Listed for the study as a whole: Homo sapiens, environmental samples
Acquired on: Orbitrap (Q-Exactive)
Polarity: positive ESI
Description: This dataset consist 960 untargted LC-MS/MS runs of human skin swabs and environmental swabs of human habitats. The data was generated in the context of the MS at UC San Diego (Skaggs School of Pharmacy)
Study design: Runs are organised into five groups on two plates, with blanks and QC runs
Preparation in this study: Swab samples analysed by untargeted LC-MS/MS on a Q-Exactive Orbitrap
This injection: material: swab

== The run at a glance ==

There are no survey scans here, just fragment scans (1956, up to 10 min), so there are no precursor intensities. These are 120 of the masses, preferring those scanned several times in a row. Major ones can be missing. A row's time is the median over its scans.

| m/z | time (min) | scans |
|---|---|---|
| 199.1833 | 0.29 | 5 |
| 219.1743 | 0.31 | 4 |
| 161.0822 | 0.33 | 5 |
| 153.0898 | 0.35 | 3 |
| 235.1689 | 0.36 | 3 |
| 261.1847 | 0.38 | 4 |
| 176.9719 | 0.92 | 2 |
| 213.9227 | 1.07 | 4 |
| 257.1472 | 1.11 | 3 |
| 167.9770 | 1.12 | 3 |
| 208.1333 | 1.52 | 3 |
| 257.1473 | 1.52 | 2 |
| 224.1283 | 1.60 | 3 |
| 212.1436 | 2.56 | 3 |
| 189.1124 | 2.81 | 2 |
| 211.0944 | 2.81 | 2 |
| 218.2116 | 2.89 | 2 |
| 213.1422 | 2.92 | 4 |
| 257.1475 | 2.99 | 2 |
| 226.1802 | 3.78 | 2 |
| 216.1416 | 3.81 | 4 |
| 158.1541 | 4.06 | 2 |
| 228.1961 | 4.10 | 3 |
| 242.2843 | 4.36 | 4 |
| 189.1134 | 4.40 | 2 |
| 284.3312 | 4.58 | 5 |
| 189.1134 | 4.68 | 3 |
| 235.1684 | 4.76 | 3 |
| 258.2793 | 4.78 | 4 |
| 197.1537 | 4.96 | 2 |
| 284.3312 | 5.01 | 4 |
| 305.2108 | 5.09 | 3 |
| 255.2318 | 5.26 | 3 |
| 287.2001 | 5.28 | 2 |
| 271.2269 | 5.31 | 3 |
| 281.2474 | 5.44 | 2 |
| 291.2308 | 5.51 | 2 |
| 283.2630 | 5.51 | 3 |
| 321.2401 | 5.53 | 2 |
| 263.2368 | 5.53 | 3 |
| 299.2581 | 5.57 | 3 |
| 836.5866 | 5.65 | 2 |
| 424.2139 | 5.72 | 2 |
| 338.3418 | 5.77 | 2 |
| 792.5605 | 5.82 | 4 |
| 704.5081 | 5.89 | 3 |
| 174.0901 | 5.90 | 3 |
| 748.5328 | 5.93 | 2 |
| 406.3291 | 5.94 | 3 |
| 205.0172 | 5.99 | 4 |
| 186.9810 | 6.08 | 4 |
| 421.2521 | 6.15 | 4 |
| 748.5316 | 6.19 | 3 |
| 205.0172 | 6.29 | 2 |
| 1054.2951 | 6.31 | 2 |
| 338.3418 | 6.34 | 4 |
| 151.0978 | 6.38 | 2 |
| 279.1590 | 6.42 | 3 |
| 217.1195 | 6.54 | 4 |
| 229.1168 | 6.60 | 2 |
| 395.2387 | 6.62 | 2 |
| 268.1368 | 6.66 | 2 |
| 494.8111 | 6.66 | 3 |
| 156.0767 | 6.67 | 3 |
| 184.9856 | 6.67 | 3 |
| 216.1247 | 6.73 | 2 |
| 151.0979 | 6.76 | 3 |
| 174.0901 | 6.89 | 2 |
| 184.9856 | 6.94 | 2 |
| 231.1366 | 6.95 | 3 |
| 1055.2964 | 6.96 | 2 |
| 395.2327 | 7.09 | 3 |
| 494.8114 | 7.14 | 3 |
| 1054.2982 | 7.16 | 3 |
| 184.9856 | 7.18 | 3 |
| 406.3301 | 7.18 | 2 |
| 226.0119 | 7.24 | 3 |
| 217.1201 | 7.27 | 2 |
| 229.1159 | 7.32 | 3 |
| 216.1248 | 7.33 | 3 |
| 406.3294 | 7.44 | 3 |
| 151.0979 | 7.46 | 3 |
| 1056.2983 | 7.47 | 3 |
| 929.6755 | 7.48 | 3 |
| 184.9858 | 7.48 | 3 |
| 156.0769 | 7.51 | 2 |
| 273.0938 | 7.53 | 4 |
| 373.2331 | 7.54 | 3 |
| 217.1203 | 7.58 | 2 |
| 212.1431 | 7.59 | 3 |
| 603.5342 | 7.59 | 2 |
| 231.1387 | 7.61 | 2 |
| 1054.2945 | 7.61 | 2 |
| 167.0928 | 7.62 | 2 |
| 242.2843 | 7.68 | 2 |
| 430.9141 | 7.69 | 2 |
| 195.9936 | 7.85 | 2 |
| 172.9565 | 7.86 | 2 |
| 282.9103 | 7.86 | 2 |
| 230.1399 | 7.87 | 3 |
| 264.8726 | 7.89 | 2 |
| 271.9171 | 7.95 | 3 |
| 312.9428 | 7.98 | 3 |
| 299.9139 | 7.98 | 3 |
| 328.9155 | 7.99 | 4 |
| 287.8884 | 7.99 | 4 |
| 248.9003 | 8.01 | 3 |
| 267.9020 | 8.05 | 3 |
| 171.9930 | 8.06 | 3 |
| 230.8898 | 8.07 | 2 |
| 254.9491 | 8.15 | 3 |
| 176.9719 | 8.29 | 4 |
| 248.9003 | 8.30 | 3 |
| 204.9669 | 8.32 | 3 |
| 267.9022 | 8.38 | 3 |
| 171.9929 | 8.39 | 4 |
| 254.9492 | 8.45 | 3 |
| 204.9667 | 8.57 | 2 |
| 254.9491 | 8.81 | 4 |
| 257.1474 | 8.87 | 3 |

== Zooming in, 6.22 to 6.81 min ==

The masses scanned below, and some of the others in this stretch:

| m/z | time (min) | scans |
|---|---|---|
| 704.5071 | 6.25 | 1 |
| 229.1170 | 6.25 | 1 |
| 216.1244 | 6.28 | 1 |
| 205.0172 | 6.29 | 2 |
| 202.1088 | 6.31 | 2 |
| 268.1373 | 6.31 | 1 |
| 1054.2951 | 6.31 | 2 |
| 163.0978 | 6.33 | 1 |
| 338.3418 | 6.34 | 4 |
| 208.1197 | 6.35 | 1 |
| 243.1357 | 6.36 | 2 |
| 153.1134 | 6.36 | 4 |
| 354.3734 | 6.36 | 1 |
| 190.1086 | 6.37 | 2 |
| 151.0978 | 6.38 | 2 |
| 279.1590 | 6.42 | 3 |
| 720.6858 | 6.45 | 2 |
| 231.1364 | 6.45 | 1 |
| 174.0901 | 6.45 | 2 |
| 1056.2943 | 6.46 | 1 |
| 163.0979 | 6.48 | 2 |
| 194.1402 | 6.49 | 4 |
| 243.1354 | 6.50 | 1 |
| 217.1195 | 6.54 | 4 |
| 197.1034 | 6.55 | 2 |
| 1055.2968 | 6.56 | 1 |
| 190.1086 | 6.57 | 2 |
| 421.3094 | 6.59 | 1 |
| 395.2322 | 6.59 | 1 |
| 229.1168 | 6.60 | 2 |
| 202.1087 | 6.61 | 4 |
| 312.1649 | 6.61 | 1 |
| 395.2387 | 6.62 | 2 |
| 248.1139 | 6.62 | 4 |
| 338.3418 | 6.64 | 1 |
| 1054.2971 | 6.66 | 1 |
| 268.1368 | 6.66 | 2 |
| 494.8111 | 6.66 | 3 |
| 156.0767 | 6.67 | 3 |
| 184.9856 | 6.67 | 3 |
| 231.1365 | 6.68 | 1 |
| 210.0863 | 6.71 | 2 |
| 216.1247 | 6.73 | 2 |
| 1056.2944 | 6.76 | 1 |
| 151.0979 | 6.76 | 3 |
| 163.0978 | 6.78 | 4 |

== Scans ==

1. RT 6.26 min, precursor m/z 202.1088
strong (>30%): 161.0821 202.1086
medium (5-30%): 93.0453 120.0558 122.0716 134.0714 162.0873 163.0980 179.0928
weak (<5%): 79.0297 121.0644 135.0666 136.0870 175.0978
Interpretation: Ion formula C10H12N5+; adduct and structure open. (p = 0.99).
Fragment ions: 79.0297: C4H3N2+ loss of C6H9N3; 93.0453: C5H5N2+ loss of C5H7N3; 120.0558: C6H6N3+ loss of C4H6N2; 122.0716: C6H8N3+ loss of C4H4N2; 134.0714: C7H8N3+ loss of C3H4N2; 135.0666: C6H7N4+ loss of C4H5N; 136.0870: C7H10N3+ loss of C3H2N2; 161.0821: C8H9N4+ loss of C2H3N; 163.0980: C8H11N4+ loss of C2HN; 175.0978: C9H11N4+ loss of HCN; 202.1086: precursor

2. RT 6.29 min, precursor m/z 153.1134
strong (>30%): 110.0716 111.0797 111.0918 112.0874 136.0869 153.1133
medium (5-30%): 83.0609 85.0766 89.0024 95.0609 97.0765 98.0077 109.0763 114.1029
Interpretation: Ion formula C7H13N4+; adduct and structure open. (p = 1.00).
Fragment ions: 83.0609: C4H7N2+ loss of C3H6N2; 85.0766: C4H9N2+ loss of C3H4N2; 95.0609: C5H7N2+ loss of C2H6N2; 97.0765: C5H9N2+ loss of C2H4N2; 109.0763: C6H9N2+ loss of CH4N2; 110.0716: C5H8N3+ loss of C2H5N; 111.0918: C6H11N2+ loss of CH2N2; 112.0874: C5H10N3+ loss of C2H3N; 114.1029: C5H12N3+ loss of C2HN; 136.0869: C7H10N3+ loss of NH3; 153.1133: precursor

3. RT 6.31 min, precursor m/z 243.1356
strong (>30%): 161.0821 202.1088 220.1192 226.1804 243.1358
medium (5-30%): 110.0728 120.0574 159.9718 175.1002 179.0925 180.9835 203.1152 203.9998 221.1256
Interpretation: Ion formula C12H15N6+; adduct and structure open. This ion alone may not settle the call. (p = 0.97).
Fragment ions: 161.0821: C8H9N4+ loss of C4H6N2; 202.1088: C10H12N5+ loss of C2H3N; 243.1358: precursor

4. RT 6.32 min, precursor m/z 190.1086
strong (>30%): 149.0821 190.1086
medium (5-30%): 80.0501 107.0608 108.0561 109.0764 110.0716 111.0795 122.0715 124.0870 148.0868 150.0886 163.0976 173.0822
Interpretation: Ion formula C9H12N5+; adduct and structure open. (p = 0.97).
Fragment ions: 80.0501: C5H6N+ loss of C4H6N4; 107.0608: C6H7N2+ loss of C3H5N3; 108.0561: C5H6N3+ loss of C4H6N2; 109.0764: C6H9N2+ loss of C3H3N3; 110.0716: C5H8N3+ loss of C4H4N2; 122.0715: C6H8N3+ loss of C3H4N2; 124.0870: C6H10N3+ loss of C3H2N2; 148.0868: C8H10N3+ loss of CH2N2; 149.0821: C7H9N4+ loss of C2H3N; 163.0976: C8H11N4+ loss of HCN; 173.0822: C9H9N4+ loss of NH3; 190.1086: precursor

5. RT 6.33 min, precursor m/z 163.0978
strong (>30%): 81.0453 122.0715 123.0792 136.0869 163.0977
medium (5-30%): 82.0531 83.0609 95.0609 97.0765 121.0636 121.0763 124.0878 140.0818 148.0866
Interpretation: Ion formula C8H11N4+; adduct and structure open. (p = 1.00).
Fragment ions: 81.0453: C4H5N2+ loss of C4H6N2; 83.0609: C4H7N2+ loss of C4H4N2; 95.0609: C5H7N2+ loss of C3H4N2; 97.0765: C5H9N2+ loss of C3H2N2; 121.0763: C7H9N2+ loss of CH2N2; 122.0715: C6H8N3+ loss of C2H3N; 123.0792: C6H9N3+•; 124.0878: C6H10N3+ loss of C2HN; 136.0869: C7H10N3+ loss of HCN; 163.0977: precursor

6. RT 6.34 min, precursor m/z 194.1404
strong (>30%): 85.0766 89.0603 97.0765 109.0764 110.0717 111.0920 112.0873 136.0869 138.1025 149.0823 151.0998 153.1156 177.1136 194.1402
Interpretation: Ion formula C9H16N5+; adduct and structure open. (p = 0.99).
Fragment ions: 85.0766: C4H9N2+ loss of C5H7N3; 97.0765: C5H9N2+ loss of C4H7N3; 109.0764: C6H9N2+ loss of C3H7N3; 110.0717: C5H8N3+ loss of C4H8N2; 111.0920: C6H11N2+ loss of C3H5N3; 112.0873: C5H10N3+ loss of C4H6N2; 136.0869: C7H10N3+ loss of C2H6N2; 138.1025: C7H12N3+ loss of C2H4N2; 149.0823: C7H9N4+ loss of C2H7N; 194.1402: precursor

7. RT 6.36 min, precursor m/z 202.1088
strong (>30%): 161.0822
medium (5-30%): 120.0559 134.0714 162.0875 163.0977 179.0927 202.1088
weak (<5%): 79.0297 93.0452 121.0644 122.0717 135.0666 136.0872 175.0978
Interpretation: Ion formula C10H12N5+; adduct and structure open. (p = 0.99).
Fragment ions: 79.0297: C4H3N2+ loss of C6H9N3; 93.0452: C5H5N2+ loss of C5H7N3; 120.0559: C6H6N3+ loss of C4H6N2; 134.0714: C7H8N3+ loss of C3H4N2; 161.0822: C8H9N4+ loss of C2H3N; 163.0977: C8H11N4+ loss of C2HN; 175.0978: C9H11N4+ loss of HCN; 202.1088: precursor

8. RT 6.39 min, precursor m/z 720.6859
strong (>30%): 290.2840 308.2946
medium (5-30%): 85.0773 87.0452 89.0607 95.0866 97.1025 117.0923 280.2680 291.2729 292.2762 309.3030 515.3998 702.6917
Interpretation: Ion formula C46H90NO4+; adduct and structure open. (p = 0.97).
Fragment ions: 87.0452: C4H7O2+; 95.0866: C7H11+; 117.0923: C6H13O2+; 290.2840: C20H36N+; 308.2946: C20H38NO+

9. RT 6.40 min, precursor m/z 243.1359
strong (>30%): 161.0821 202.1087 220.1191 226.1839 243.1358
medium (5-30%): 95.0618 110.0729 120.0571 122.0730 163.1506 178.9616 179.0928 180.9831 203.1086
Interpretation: Ion formula C12H15N6+; adduct and structure open. This ion alone may not settle the call. (p = 0.93).
Fragment ions: 161.0821: C8H9N4+ loss of C4H6N2; 202.1087: C10H12N5+ loss of C2H3N; 243.1358: precursor

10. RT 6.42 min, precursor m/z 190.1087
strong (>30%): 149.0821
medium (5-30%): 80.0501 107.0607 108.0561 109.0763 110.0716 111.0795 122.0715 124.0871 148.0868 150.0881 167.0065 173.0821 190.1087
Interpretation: Ion formula C9H12N5+; adduct and structure open. (p = 0.97).
Fragment ions: 80.0501: C5H6N+ loss of C4H6N4; 107.0607: C6H7N2+ loss of C3H5N3; 108.0561: C5H6N3+ loss of C4H6N2; 109.0763: C6H9N2+ loss of C3H3N3; 110.0716: C5H8N3+ loss of C4H4N2; 122.0715: C6H8N3+ loss of C3H4N2; 124.0871: C6H10N3+ loss of C3H2N2; 148.0868: C8H10N3+ loss of CH2N2; 149.0821: C7H9N4+ loss of C2H3N; 173.0821: C9H9N4+ loss of NH3; 190.1087: precursor

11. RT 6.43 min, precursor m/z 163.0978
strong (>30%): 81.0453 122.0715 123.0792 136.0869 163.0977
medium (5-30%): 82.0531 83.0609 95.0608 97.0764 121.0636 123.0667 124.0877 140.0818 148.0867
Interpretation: Ion formula C8H11N4+; adduct and structure open. (p = 1.00).
Fragment ions: 81.0453: C4H5N2+ loss of C4H6N2; 83.0609: C4H7N2+ loss of C4H4N2; 95.0608: C5H7N2+ loss of C3H4N2; 97.0764: C5H9N2+ loss of C3H2N2; 122.0715: C6H8N3+ loss of C2H3N; 123.0667: C5H7N4+ loss of C3H4; 123.0792: C6H9N3+•; 124.0877: C6H10N3+ loss of C2HN; 136.0869: C7H10N3+ loss of HCN; 163.0977: precursor

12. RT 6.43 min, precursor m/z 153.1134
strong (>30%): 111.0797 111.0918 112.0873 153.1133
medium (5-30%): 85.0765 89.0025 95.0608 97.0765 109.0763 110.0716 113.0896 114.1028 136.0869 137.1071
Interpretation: Ion formula C7H13N4+; adduct and structure open. (p = 1.00).
Fragment ions: 85.0765: C4H9N2+ loss of C3H4N2; 95.0608: C5H7N2+ loss of C2H6N2; 97.0765: C5H9N2+ loss of C2H4N2; 109.0763: C6H9N2+ loss of CH4N2; 110.0716: C5H8N3+ loss of C2H5N; 111.0918: C6H11N2+ loss of CH2N2; 112.0873: C5H10N3+ loss of C2H3N; 114.1028: C5H12N3+ loss of C2HN; 136.0869: C7H10N3+ loss of NH3; 153.1133: precursor

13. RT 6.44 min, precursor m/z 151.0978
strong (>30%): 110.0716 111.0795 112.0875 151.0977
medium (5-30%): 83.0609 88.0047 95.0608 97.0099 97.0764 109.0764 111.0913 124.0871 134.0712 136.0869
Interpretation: Ion formula C7H11N4+; adduct and structure open. Possibly formed in the source. (p = 0.99).
Fragment ions: 83.0609: C4H7N2+ loss of C3H4N2; 95.0608: C5H7N2+ loss of C2H4N2; 97.0764: C5H9N2+ loss of C2H2N2; 109.0764: C6H9N2+ loss of CH2N2; 110.0716: C5H8N3+ loss of C2H3N; 111.0913: C6H11N2+ loss of CN2; 112.0875: C5H10N3+ loss of C2HN; 124.0871: C6H10N3+ loss of HCN; 134.0712: C7H8N3+ loss of NH3; 151.0977: precursor

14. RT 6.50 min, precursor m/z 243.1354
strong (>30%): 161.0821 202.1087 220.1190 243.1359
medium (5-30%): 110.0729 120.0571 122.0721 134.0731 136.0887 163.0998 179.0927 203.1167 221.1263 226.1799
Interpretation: Ion formula C12H15N6+; adduct and structure open. This ion alone may not settle the call. (p = 0.97).
Fragment ions: 122.0721: C6H8N3+ loss of C6H7N3; 161.0821: C8H9N4+ loss of C4H6N2; 202.1087: C10H12N5+ loss of C2H3N; 203.1167: C10H13N5+•; 243.1359: precursor

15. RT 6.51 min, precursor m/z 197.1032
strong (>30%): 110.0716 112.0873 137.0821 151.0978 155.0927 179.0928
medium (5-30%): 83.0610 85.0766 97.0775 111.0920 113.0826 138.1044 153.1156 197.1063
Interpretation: C8H13N4O2+; most likely C8H12N4O2 as [M+H]+. No structure assigned. (p = 0.84).
Possible structures for C8H12N4O2 [M+H]+ (probability): 2-acetamido-3-(1H-imidazol-5-yl)propanamide, CC(=O)NC(Cc1cnc[nH]1)C(N)=O, p=0.09; N-acetyl-2-amino-3-(1H-imidazol-5-yl)propanamide, CC(=O)NC(=O)C(N)Cc1cnc[nH]1, p=0.06; CC(=N)NC(Cc1cnc[nH]1)C(=O)O (in silico), p=0.03; something else, p=0.82
Fragment ions: 83.0610: C4H7N2+ loss of C4H6N2O2; 85.0766: C4H9N2+ loss of C4H4N2O2; 110.0716: C5H8N3+ loss of C3H5NO2; 111.0920: C6H11N2+ loss of C2H2N2O2; 112.0873: C5H10N3+ loss of C3H3NO2; 113.0826: C4H9N4+ loss of C4H4O2; 137.0821: C6H9N4+ loss of C2H4O2; 151.0978: C7H11N4+ loss of CH2O2; 155.0927: C6H11N4O+ loss of C2H2O; 179.0928: C8H11N4O+ loss of H2O

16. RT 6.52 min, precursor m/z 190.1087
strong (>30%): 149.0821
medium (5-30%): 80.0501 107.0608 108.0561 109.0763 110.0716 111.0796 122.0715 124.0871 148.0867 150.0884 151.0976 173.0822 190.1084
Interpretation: Ion formula C9H12N5+; adduct and structure open. (p = 0.99).
Fragment ions: 80.0501: C5H6N+ loss of C4H6N4; 107.0608: C6H7N2+ loss of C3H5N3; 108.0561: C5H6N3+ loss of C4H6N2; 109.0763: C6H9N2+ loss of C3H3N3; 110.0716: C5H8N3+ loss of C4H4N2; 122.0715: C6H8N3+ loss of C3H4N2; 124.0871: C6H10N3+ loss of C3H2N2; 148.0867: C8H10N3+ loss of CH2N2; 149.0821: C7H9N4+ loss of C2H3N; 151.0976: C7H11N4+ loss of C2HN; 173.0822: C9H9N4+ loss of NH3; 190.1084: precursor

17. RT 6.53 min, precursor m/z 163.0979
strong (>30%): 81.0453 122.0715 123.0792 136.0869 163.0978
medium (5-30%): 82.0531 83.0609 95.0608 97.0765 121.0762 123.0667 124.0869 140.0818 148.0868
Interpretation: Ion formula C8H11N4+; adduct and structure open. (p = 1.00).
Fragment ions: 81.0453: C4H5N2+ loss of C4H6N2; 83.0609: C4H7N2+ loss of C4H4N2; 95.0608: C5H7N2+ loss of C3H4N2; 97.0765: C5H9N2+ loss of C3H2N2; 121.0762: C7H9N2+ loss of CH2N2; 122.0715: C6H8N3+ loss of C2H3N; 123.0667: C5H7N4+ loss of C3H4; 123.0792: C6H9N3+•; 124.0869: C6H10N3+ loss of C2HN; 136.0869: C7H10N3+ loss of HCN; 163.0978: precursor

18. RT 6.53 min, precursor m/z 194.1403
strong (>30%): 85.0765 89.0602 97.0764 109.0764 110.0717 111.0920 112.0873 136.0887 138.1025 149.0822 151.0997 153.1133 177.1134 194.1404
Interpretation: Ion formula C9H16N5+; adduct and structure open. (p = 0.99).
Fragment ions: 85.0765: C4H9N2+ loss of C5H7N3; 97.0764: C5H9N2+ loss of C4H7N3; 109.0764: C6H9N2+ loss of C3H7N3; 110.0717: C5H8N3+ loss of C4H8N2; 111.0920: C6H11N2+ loss of C3H5N3; 112.0873: C5H10N3+ loss of C4H6N2; 138.1025: C7H12N3+ loss of C2H4N2; 149.0822: C7H9N4+ loss of C2H7N; 153.1133: C7H13N4+ loss of C2H3N; 194.1404: precursor

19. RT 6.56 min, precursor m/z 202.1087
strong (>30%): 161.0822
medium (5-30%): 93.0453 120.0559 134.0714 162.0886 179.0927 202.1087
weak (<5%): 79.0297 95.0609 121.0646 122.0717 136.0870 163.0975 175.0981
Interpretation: Ion formula C10H12N5+; adduct and structure open. (p = 0.99).
Fragment ions: 93.0453: C5H5N2+ loss of C5H7N3; 120.0559: C6H6N3+ loss of C4H6N2; 134.0714: C7H8N3+ loss of C3H4N2; 161.0822: C8H9N4+ loss of C2H3N; 163.0975: C8H11N4+ loss of C2HN; 202.1087: precursor

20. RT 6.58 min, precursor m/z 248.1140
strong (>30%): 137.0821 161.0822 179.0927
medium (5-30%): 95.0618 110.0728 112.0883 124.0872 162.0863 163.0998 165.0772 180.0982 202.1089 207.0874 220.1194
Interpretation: Best formula C11H13N5O2 as [M+H]+; not identified further.
Fragment ions: 124.0872: C6H10N3+ loss of C5H4N2O2; 137.0821: C6H9N4+ loss of C5H5NO2; 161.0822: C8H9N4+ loss of C3H5NO2; 165.0772: C7H9N4O+ loss of C4H5NO; 179.0927: C8H11N4O+ loss of C3H3NO; 202.1089: C10H12N5+ loss of CH2O2; 207.0874: C9H11N4O2+ loss of C2H3N; 220.1194: C10H14N5O+ loss of CO

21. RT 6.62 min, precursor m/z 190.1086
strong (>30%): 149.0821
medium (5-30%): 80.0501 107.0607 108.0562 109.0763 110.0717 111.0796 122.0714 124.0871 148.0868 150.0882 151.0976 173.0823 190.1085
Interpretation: Ion formula C9H12N5+; adduct and structure open. (p = 0.97).
Fragment ions: 80.0501: C5H6N+ loss of C4H6N4; 107.0607: C6H7N2+ loss of C3H5N3; 108.0562: C5H6N3+ loss of C4H6N2; 109.0763: C6H9N2+ loss of C3H3N3; 110.0717: C5H8N3+ loss of C4H4N2; 122.0714: C6H8N3+ loss of C3H4N2; 124.0871: C6H10N3+ loss of C3H2N2; 148.0868: C8H10N3+ loss of CH2N2; 149.0821: C7H9N4+ loss of C2H3N; 151.0976: C7H11N4+ loss of C2HN; 173.0823: C9H9N4+ loss of NH3; 190.1085: precursor

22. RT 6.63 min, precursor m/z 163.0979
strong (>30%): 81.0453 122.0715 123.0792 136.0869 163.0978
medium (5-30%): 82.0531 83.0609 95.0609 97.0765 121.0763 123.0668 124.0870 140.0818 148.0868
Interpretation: Ion formula C8H11N4+; adduct and structure open. (p = 1.00).
Fragment ions: 81.0453: C4H5N2+ loss of C4H6N2; 83.0609: C4H7N2+ loss of C4H4N2; 95.0609: C5H7N2+ loss of C3H4N2; 97.0765: C5H9N2+ loss of C3H2N2; 121.0763: C7H9N2+ loss of CH2N2; 122.0715: C6H8N3+ loss of C2H3N; 123.0668: C5H7N4+ loss of C3H4; 123.0792: C6H9N3+•; 124.0870: C6H10N3+ loss of C2HN; 136.0869: C7H10N3+ loss of HCN; 163.0978: precursor

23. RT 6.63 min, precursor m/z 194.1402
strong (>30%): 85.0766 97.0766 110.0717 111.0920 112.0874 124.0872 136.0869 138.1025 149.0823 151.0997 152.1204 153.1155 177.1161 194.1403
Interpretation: Ion formula C9H16N5+; adduct and structure open. (p = 0.99).
Fragment ions: 85.0766: C4H9N2+ loss of C5H7N3; 97.0766: C5H9N2+ loss of C4H7N3; 110.0717: C5H8N3+ loss of C4H8N2; 111.0920: C6H11N2+ loss of C3H5N3; 112.0874: C5H10N3+ loss of C4H6N2; 124.0872: C6H10N3+ loss of C3H6N2; 136.0869: C7H10N3+ loss of C2H6N2; 138.1025: C7H12N3+ loss of C2H4N2; 149.0823: C7H9N4+ loss of C2H7N; 194.1403: precursor

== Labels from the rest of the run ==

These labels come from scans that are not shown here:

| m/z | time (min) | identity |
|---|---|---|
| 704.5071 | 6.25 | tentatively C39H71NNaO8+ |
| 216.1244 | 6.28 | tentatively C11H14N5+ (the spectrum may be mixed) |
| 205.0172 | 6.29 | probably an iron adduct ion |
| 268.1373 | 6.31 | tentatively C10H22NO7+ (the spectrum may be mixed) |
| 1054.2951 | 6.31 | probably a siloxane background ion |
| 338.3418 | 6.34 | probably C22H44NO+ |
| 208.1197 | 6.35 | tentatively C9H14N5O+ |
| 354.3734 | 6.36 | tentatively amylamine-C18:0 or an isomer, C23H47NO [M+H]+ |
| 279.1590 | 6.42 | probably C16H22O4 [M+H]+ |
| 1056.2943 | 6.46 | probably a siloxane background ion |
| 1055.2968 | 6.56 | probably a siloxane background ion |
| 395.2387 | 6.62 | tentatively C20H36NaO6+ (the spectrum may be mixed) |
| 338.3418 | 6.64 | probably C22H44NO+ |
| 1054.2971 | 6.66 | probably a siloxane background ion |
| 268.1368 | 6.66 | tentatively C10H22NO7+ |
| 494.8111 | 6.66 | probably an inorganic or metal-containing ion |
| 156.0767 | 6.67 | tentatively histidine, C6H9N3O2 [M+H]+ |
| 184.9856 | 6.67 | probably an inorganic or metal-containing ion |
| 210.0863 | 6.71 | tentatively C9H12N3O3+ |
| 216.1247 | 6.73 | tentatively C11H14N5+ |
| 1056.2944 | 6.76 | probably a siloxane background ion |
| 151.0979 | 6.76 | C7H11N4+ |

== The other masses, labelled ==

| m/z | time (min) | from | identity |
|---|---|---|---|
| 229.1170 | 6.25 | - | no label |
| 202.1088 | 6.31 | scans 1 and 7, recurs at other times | C10H12N5+ (perhaps background, or a peak's tail) |
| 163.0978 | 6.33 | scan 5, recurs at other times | C8H11N4+ (perhaps background, or a peak's tail) |
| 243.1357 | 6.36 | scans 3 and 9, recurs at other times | probably C12H15N6+ (perhaps background, or a peak's tail) |
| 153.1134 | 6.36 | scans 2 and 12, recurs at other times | C7H13N4+ (perhaps background, or a peak's tail) |
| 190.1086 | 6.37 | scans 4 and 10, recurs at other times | C9H12N5+ (perhaps background, or a peak's tail) |
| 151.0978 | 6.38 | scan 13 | C7H11N4+ |
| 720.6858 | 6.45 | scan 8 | C46H90NO4+ |
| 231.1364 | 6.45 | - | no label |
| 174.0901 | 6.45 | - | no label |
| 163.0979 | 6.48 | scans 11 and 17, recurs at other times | C8H11N4+ (perhaps background, or a peak's tail) |
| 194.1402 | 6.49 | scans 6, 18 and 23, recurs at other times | C9H16N5+ (perhaps background, or a peak's tail) |
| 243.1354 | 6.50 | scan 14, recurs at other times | probably C12H15N6+ (perhaps background, or a peak's tail) |
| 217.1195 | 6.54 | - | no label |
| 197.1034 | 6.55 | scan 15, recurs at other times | probably C8H12N4O2 [M+H]+ (perhaps background, or a peak's tail) |
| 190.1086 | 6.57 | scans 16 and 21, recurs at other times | C9H12N5+ (perhaps background, or a peak's tail) |
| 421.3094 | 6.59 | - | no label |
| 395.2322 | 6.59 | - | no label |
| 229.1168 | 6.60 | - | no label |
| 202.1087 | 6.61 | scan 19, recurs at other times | C10H12N5+ (perhaps background, or a peak's tail) |
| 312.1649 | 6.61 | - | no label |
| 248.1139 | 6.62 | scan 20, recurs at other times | probably C11H13N5O2 [M+H]+ (perhaps background, or a peak's tail) |
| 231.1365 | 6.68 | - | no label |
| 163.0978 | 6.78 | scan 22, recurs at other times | C8H11N4+ (perhaps background, or a peak's tail) |